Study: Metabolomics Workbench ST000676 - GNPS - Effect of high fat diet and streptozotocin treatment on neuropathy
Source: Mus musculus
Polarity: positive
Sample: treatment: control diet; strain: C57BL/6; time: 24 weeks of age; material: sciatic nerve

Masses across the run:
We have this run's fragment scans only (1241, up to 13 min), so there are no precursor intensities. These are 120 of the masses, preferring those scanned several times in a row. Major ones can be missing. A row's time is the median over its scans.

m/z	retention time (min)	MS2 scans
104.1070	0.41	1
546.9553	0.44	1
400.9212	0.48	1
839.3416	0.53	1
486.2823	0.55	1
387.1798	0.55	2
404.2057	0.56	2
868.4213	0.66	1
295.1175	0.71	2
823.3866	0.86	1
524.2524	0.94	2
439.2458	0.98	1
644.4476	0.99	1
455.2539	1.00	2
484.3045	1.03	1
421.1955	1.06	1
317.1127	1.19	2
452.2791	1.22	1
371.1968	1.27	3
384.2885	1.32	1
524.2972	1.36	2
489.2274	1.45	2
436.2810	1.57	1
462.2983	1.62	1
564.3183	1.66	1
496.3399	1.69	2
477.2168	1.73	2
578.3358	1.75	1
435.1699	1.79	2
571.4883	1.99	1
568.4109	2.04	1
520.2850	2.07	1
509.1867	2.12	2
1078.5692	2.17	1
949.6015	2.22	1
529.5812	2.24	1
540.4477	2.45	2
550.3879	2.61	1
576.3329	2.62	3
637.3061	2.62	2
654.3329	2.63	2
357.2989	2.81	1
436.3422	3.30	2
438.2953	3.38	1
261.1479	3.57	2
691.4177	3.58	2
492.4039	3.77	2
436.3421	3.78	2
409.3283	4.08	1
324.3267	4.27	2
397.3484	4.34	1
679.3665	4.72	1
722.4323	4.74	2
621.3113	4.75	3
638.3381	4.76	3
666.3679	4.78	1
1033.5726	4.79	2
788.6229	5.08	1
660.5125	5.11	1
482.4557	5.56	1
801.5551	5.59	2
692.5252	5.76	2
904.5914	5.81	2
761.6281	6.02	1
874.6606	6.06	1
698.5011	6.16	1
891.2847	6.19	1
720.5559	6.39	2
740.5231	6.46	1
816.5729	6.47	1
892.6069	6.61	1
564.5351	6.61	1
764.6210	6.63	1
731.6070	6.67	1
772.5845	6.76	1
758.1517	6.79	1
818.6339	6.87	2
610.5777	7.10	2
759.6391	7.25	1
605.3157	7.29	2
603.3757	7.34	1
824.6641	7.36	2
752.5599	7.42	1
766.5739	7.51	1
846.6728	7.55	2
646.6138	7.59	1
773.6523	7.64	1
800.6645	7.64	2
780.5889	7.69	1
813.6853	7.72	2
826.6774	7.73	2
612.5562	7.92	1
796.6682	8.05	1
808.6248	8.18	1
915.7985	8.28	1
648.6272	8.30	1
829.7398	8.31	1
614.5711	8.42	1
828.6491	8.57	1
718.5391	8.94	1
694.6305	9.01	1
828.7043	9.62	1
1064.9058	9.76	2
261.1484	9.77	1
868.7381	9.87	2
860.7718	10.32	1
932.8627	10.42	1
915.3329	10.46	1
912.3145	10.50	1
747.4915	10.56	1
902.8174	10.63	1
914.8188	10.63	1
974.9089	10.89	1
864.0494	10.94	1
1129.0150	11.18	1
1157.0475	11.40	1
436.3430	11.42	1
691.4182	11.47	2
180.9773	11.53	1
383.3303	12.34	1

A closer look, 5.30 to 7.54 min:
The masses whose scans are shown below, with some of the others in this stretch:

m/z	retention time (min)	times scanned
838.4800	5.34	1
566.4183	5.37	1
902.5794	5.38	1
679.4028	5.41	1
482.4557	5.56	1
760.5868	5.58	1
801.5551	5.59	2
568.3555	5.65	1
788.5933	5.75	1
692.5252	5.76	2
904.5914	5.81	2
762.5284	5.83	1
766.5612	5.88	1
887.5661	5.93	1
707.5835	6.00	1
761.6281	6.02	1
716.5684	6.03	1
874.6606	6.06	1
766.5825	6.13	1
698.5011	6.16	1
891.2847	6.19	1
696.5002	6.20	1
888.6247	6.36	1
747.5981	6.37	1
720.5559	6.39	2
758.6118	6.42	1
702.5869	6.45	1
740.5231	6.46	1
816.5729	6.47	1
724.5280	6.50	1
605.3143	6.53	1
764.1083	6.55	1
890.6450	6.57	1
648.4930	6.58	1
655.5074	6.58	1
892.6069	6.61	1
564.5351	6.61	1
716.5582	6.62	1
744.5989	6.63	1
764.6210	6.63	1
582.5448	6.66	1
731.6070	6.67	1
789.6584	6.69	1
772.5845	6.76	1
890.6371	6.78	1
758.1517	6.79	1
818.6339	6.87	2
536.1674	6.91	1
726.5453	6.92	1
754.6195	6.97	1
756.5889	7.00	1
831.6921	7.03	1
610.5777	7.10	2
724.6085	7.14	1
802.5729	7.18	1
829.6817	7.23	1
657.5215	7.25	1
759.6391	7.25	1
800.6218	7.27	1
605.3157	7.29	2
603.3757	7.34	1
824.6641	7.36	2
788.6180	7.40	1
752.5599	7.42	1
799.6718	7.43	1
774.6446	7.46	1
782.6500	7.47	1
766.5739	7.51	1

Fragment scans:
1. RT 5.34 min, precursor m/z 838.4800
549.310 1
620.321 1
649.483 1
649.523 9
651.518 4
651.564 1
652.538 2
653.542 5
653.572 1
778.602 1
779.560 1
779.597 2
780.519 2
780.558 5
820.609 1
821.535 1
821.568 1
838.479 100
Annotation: Ion formula probably C48H69KN3O7+. This ion alone may not settle the call.

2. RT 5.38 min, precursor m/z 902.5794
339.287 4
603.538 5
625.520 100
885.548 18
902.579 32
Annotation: The ion is C47H85NO13P+. Confidence 1.00. Class: Glycerophospholipids.
Fragment ions: 885.548: C47H82O13P+ (NH3 lost); 902.579: C47H85NO13P+ precursor

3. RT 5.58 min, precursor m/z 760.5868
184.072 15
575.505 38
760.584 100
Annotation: Lipid PC 34:1 (C42H82NO8P, [M+H]+); chains and positions are not fixed. Confidence 0.93.
Fragment ions: 184.072: C5H15NO4P+; 760.584: C42H83NO8P+ precursor

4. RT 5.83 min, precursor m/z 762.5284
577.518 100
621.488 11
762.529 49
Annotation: The ion is C40H77NO10P+. Confidence 1.00. Class: Glycerophospholipids.
Fragment ions: 577.518: C37H69O4+ (C3H8NO6P lost); 762.529: C40H77NO10P+ precursor

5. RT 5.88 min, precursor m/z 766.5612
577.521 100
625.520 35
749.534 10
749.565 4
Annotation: The ion is C40H81NO10P+. Confidence 0.96. Class: Glycerophospholipids.
Fragment ions: 577.521: C37H69O4+; 749.534: C40H78O10P+ (NH3 lost)

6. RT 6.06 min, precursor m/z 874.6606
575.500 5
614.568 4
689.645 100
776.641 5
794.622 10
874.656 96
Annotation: Ion formula probably C48H93NO10P+. This scan alone may not settle the call. Confidence 0.86.
Fragment ions: 575.500: C37H67O4+; 689.645: C45H85O4+ (C3H8NO6P lost); 776.641: C47H86NO7+; 794.622: C43H89NO9P+ (C5H4O lost); 874.656: C48H93NO10P+ precursor

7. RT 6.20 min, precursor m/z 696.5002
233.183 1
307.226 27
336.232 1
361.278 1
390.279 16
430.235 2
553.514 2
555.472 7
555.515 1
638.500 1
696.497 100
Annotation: The ion is C39H71NO7P+. Confidence 0.95. Class: Glycerophospholipids.
Fragment ions: 307.226: C19H31O3+; 430.235: C21H37NO6P+; 553.514: C35H69O4+ (C4H2NO3P lost); 555.472: C37H63O3+ (C2H8NO4P lost); 696.497: C39H71NO7P+ precursor

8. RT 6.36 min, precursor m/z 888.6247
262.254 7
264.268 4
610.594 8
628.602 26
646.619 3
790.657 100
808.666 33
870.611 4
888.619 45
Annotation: Tentatively the lipid SHexCer 42:3;O2 (C48H89NO11S, [M+H]+). Confidence 0.99.
Fragment ions: 790.657: C48H88NO7+ (H2O4S lost); 808.666: C48H90NO8+ (SO3 lost); 870.611: C48H88NO10S+ (H2O lost); 888.619: C48H90NO11S+ precursor

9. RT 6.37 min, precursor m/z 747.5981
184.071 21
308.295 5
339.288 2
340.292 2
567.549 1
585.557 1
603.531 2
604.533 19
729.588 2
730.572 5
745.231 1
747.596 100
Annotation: Precursor loses NH3 to 730.572. Ranked ion formulas (unconfirmed): C41H80N4NaO6+, score 0.11.

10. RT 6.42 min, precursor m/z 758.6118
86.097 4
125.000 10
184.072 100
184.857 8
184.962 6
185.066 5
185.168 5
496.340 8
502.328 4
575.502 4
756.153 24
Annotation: Ion C42H85N3O6P+, likely [M+NH4]+ of C42H81N2O6P; structure open. Confidence 0.81.
Fragment ions: 86.097: C5H12N+; 125.000: C2H6O4P+; 184.072: C5H15NO4P+

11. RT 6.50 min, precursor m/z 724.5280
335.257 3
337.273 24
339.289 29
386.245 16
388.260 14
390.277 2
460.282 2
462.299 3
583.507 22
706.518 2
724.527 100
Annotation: Tentatively the lipid PE O-36:5 (C41H74NO7P, [M+H]+). Confidence 0.64.
Fragment ions: 335.257: C21H35O3+; 337.273: C21H37O3+; 339.289: C21H39O3+; 460.282: C23H43NO6P+; 462.299: C23H45NO6P+; 583.507: C39H67O3+ (C2H8NO4P lost); 706.518: C41H73NO6P+ (H2O lost); 724.527: C41H75NO7P+ precursor

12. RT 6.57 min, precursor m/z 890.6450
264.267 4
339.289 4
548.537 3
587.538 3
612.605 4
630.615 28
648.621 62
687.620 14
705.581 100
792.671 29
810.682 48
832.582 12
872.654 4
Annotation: Tentatively the lipid PI-Cer 42:1;O3 (C48H94NO12P, [M+H-H2O]+). Confidence 0.53.
Fragment ions: 339.289: C21H39O3+; 630.615: C42H80NO2+; 792.671: C48H90NO7+ (H3PO4 lost); 810.682: C48H92NO8+ (HPO3 lost); 832.582: C45H85O11P+•

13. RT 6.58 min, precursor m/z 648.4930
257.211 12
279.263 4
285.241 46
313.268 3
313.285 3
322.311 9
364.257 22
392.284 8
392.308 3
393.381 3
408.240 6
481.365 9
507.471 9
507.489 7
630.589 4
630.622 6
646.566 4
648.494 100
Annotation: Ion C35H71NO7P+, likely [M+H]+ of C35H70NO7P; structure open. Confidence 0.84. Class: Glycerophospholipids. This scan alone may not settle the call.
Fragment ions: 257.211: C15H29O3+; 285.241: C17H33O3+; 322.311: C21H40NO+; 364.257: C18H39NO4P+; 481.365: C25H54O6P+ (C10H17NO lost); 648.494: C35H71NO7P+ precursor

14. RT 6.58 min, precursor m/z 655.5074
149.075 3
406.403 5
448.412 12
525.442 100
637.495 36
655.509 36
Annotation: Ion formula probably C37H71N2O5S+. Confidence 0.53.
Fragment ions: 406.403: C27H52NO+; 448.412: C29H54NO2+; 637.495: C37H69N2O4S+ (H2O lost); 655.509: C37H71N2O5S+ precursor

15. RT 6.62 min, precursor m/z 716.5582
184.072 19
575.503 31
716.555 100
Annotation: Ion C40H79NO7P+, likely [M+H]+ of C40H78NO7P; structure open. Confidence 0.81. Class: Glycerophospholipids.
Fragment ions: 184.072: C5H15NO4P+; 575.503: C37H67O4+; 716.555: C40H79NO7P+ precursor

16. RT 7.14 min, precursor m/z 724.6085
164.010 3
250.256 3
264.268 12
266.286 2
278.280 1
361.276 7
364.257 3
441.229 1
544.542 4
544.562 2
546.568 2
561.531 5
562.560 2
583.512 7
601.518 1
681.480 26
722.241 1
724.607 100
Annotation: The ion is C43H82NO7+. Confidence 0.91. Class: Sphingolipids. This scan alone may not settle the call.
Fragment ions: 264.268: C18H34N+; 361.276: C26H35N+•; 364.257: C22H36O4+•; 544.542: C37H70NO+ (C6H12O6 lost); 724.607: C43H82NO7+ precursor

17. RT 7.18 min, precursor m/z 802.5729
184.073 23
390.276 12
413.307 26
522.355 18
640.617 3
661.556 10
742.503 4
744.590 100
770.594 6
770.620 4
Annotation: The ion is C47H81NO7P+.

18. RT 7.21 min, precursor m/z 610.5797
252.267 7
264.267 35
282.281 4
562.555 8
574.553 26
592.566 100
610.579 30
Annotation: Ion formula probably C38H76NO4+. This scan alone may not settle the call. Confidence 0.52.
Fragment ions: 252.267: C17H34N+; 264.267: C18H34N+; 562.555: C37H72NO2+ (CH4O2 lost); 574.553: C38H72NO2+ (2 H2O lost); 592.566: C38H74NO3+ (H2O lost); 610.579: C38H76NO4+ precursor

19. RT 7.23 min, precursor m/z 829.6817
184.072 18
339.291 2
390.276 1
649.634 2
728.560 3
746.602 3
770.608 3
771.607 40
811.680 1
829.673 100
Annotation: Ion C47H94N2O7P+, likely [M+H]+ of C47H93N2O7P; structure open. Confidence 0.73.
Fragment ions: 184.072: C5H15NO4P+; 728.560: C41H79NO7P+ (C6H15N lost); 746.602: C42H85NO7P+ (C5H9N lost); 770.608: C44H85NO7P+ (C3H9N lost); 829.673: C47H94N2O7P+ precursor

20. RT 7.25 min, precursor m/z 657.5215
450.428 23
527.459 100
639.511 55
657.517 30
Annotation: Ion C37H73N2O5S+, likely [M+H]+ of C37H72N2O5S; structure open. Confidence 0.96. Class: Fatty Acyls.
Possible structures for C37H72N2O5S [M+H]+ (probability): CCCCCCCCCCCCCCCCCCCCCCCCCC(=O)SCCNC(=O)CCNC(=O)C(O)C(C)(C)CO (in silico) (12%); other (88%)
Fragment ions: 450.428: C29H56NO2+; 639.511: C37H71N2O4S+ (H2O lost); 657.517: C37H73N2O5S+ precursor

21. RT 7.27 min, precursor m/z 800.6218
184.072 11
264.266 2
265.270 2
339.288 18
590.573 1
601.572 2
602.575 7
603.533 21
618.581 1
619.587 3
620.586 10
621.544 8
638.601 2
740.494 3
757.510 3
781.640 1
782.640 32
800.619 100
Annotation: Fragments are those of a monogalactosyldiacylglycerol. Mass fits MGDG 18:1_18:1, C45H82O10, as [M+NH4]+. Double-bond positions are not determined.
Fragment ions: 264.266: C18H34N+; 339.288: C21H39O3+; 602.575: C44H74+•; 603.533: C39H71O4+ (C6H15NO6 lost); 620.586: C44H76O+•; 621.544: C39H73O5+ (C6H13NO5 lost); 638.601: C40H80NO4+ (C5H6O6 lost); 800.619: C45H86NO10+ precursor

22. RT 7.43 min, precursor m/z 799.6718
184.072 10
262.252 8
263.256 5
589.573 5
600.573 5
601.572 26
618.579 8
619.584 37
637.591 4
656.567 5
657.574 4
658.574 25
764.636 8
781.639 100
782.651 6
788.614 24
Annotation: The ion is C46H92N2O6P+. This scan alone may not settle the call.

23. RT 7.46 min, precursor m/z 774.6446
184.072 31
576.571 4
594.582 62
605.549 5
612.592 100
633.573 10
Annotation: Precursor loses C6H10O5 to 612.592, C6H12O6 to 594.582.

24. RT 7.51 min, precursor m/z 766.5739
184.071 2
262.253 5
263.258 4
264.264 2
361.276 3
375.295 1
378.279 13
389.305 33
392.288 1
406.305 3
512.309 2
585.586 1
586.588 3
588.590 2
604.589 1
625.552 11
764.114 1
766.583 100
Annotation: Precursor loses C2H8NO4P to 625.552. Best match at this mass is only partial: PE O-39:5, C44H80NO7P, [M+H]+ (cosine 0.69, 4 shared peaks).

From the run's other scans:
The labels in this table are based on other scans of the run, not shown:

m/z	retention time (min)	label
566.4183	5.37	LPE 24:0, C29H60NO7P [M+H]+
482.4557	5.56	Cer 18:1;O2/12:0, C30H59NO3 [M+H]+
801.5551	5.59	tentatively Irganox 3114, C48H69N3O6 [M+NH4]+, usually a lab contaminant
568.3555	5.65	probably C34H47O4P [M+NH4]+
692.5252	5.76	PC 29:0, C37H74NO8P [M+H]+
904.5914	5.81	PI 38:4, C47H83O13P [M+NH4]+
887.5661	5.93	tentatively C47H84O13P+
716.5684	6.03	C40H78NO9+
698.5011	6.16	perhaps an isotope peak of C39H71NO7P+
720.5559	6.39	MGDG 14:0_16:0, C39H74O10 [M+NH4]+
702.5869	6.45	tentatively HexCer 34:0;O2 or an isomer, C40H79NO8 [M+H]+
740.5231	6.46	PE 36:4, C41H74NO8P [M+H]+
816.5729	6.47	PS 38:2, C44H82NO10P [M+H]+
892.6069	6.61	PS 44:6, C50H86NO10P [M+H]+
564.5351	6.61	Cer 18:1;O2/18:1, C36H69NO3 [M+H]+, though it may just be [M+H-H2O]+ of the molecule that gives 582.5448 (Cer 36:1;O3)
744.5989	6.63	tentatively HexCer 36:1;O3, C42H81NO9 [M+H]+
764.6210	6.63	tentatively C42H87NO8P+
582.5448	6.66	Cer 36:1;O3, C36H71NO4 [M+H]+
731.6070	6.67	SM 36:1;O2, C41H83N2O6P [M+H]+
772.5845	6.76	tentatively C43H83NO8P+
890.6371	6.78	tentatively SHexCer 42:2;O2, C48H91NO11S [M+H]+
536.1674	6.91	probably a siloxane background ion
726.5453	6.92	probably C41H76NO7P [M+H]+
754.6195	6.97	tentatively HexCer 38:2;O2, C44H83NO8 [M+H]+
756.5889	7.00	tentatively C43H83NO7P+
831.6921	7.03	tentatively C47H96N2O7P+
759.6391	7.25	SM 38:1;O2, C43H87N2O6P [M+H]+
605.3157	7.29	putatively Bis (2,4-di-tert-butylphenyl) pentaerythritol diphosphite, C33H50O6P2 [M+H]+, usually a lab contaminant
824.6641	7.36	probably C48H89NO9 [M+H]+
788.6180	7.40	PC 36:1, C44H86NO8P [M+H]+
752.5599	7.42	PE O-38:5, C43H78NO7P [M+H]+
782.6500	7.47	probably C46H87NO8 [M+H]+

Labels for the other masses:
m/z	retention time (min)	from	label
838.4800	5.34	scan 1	tentatively C48H69KN3O7+
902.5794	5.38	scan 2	C47H85NO13P+
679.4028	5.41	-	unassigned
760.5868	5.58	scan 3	PC 34:1, C42H82NO8P [M+H]+
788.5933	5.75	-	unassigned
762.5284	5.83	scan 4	C40H77NO10P+
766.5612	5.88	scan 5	C40H81NO10P+
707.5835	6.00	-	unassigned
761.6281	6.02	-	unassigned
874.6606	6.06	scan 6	tentatively C48H93NO10P+
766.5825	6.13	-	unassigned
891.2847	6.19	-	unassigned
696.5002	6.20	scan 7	C39H71NO7P+
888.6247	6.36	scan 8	tentatively SHexCer 42:3;O2, C48H89NO11S [M+H]+
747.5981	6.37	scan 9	unassigned
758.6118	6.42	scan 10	probably C42H81N2O6P [M+NH4]+
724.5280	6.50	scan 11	tentatively PE O-36:5, C41H74NO7P [M+H]+
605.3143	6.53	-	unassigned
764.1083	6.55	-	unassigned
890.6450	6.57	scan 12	tentatively PI-Cer 42:1;O3, C48H94NO12P [M+H-H2O]+
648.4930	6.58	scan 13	probably C35H70NO7P [M+H]+
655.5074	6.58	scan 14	tentatively C37H71N2O5S+
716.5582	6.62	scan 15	probably C40H78NO7P [M+H]+
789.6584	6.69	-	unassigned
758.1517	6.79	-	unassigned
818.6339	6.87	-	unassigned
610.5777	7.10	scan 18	tentatively C38H76NO4+
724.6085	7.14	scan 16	probably C43H82NO7+
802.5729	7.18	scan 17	probably C47H81NO7P+
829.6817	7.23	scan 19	probably C47H93N2O7P [M+H]+
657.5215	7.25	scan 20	probably C37H72N2O5S [M+H]+
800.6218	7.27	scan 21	MGDG 18:1_18:1, C45H82O10 [M+NH4]+
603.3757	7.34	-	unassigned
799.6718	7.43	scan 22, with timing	probably C46H92N2O6P+, though it may just be [M+NH4]+ of the molecule that gives 782.6500 (C46H87NO8)
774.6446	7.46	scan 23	unassigned
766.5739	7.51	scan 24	unassigned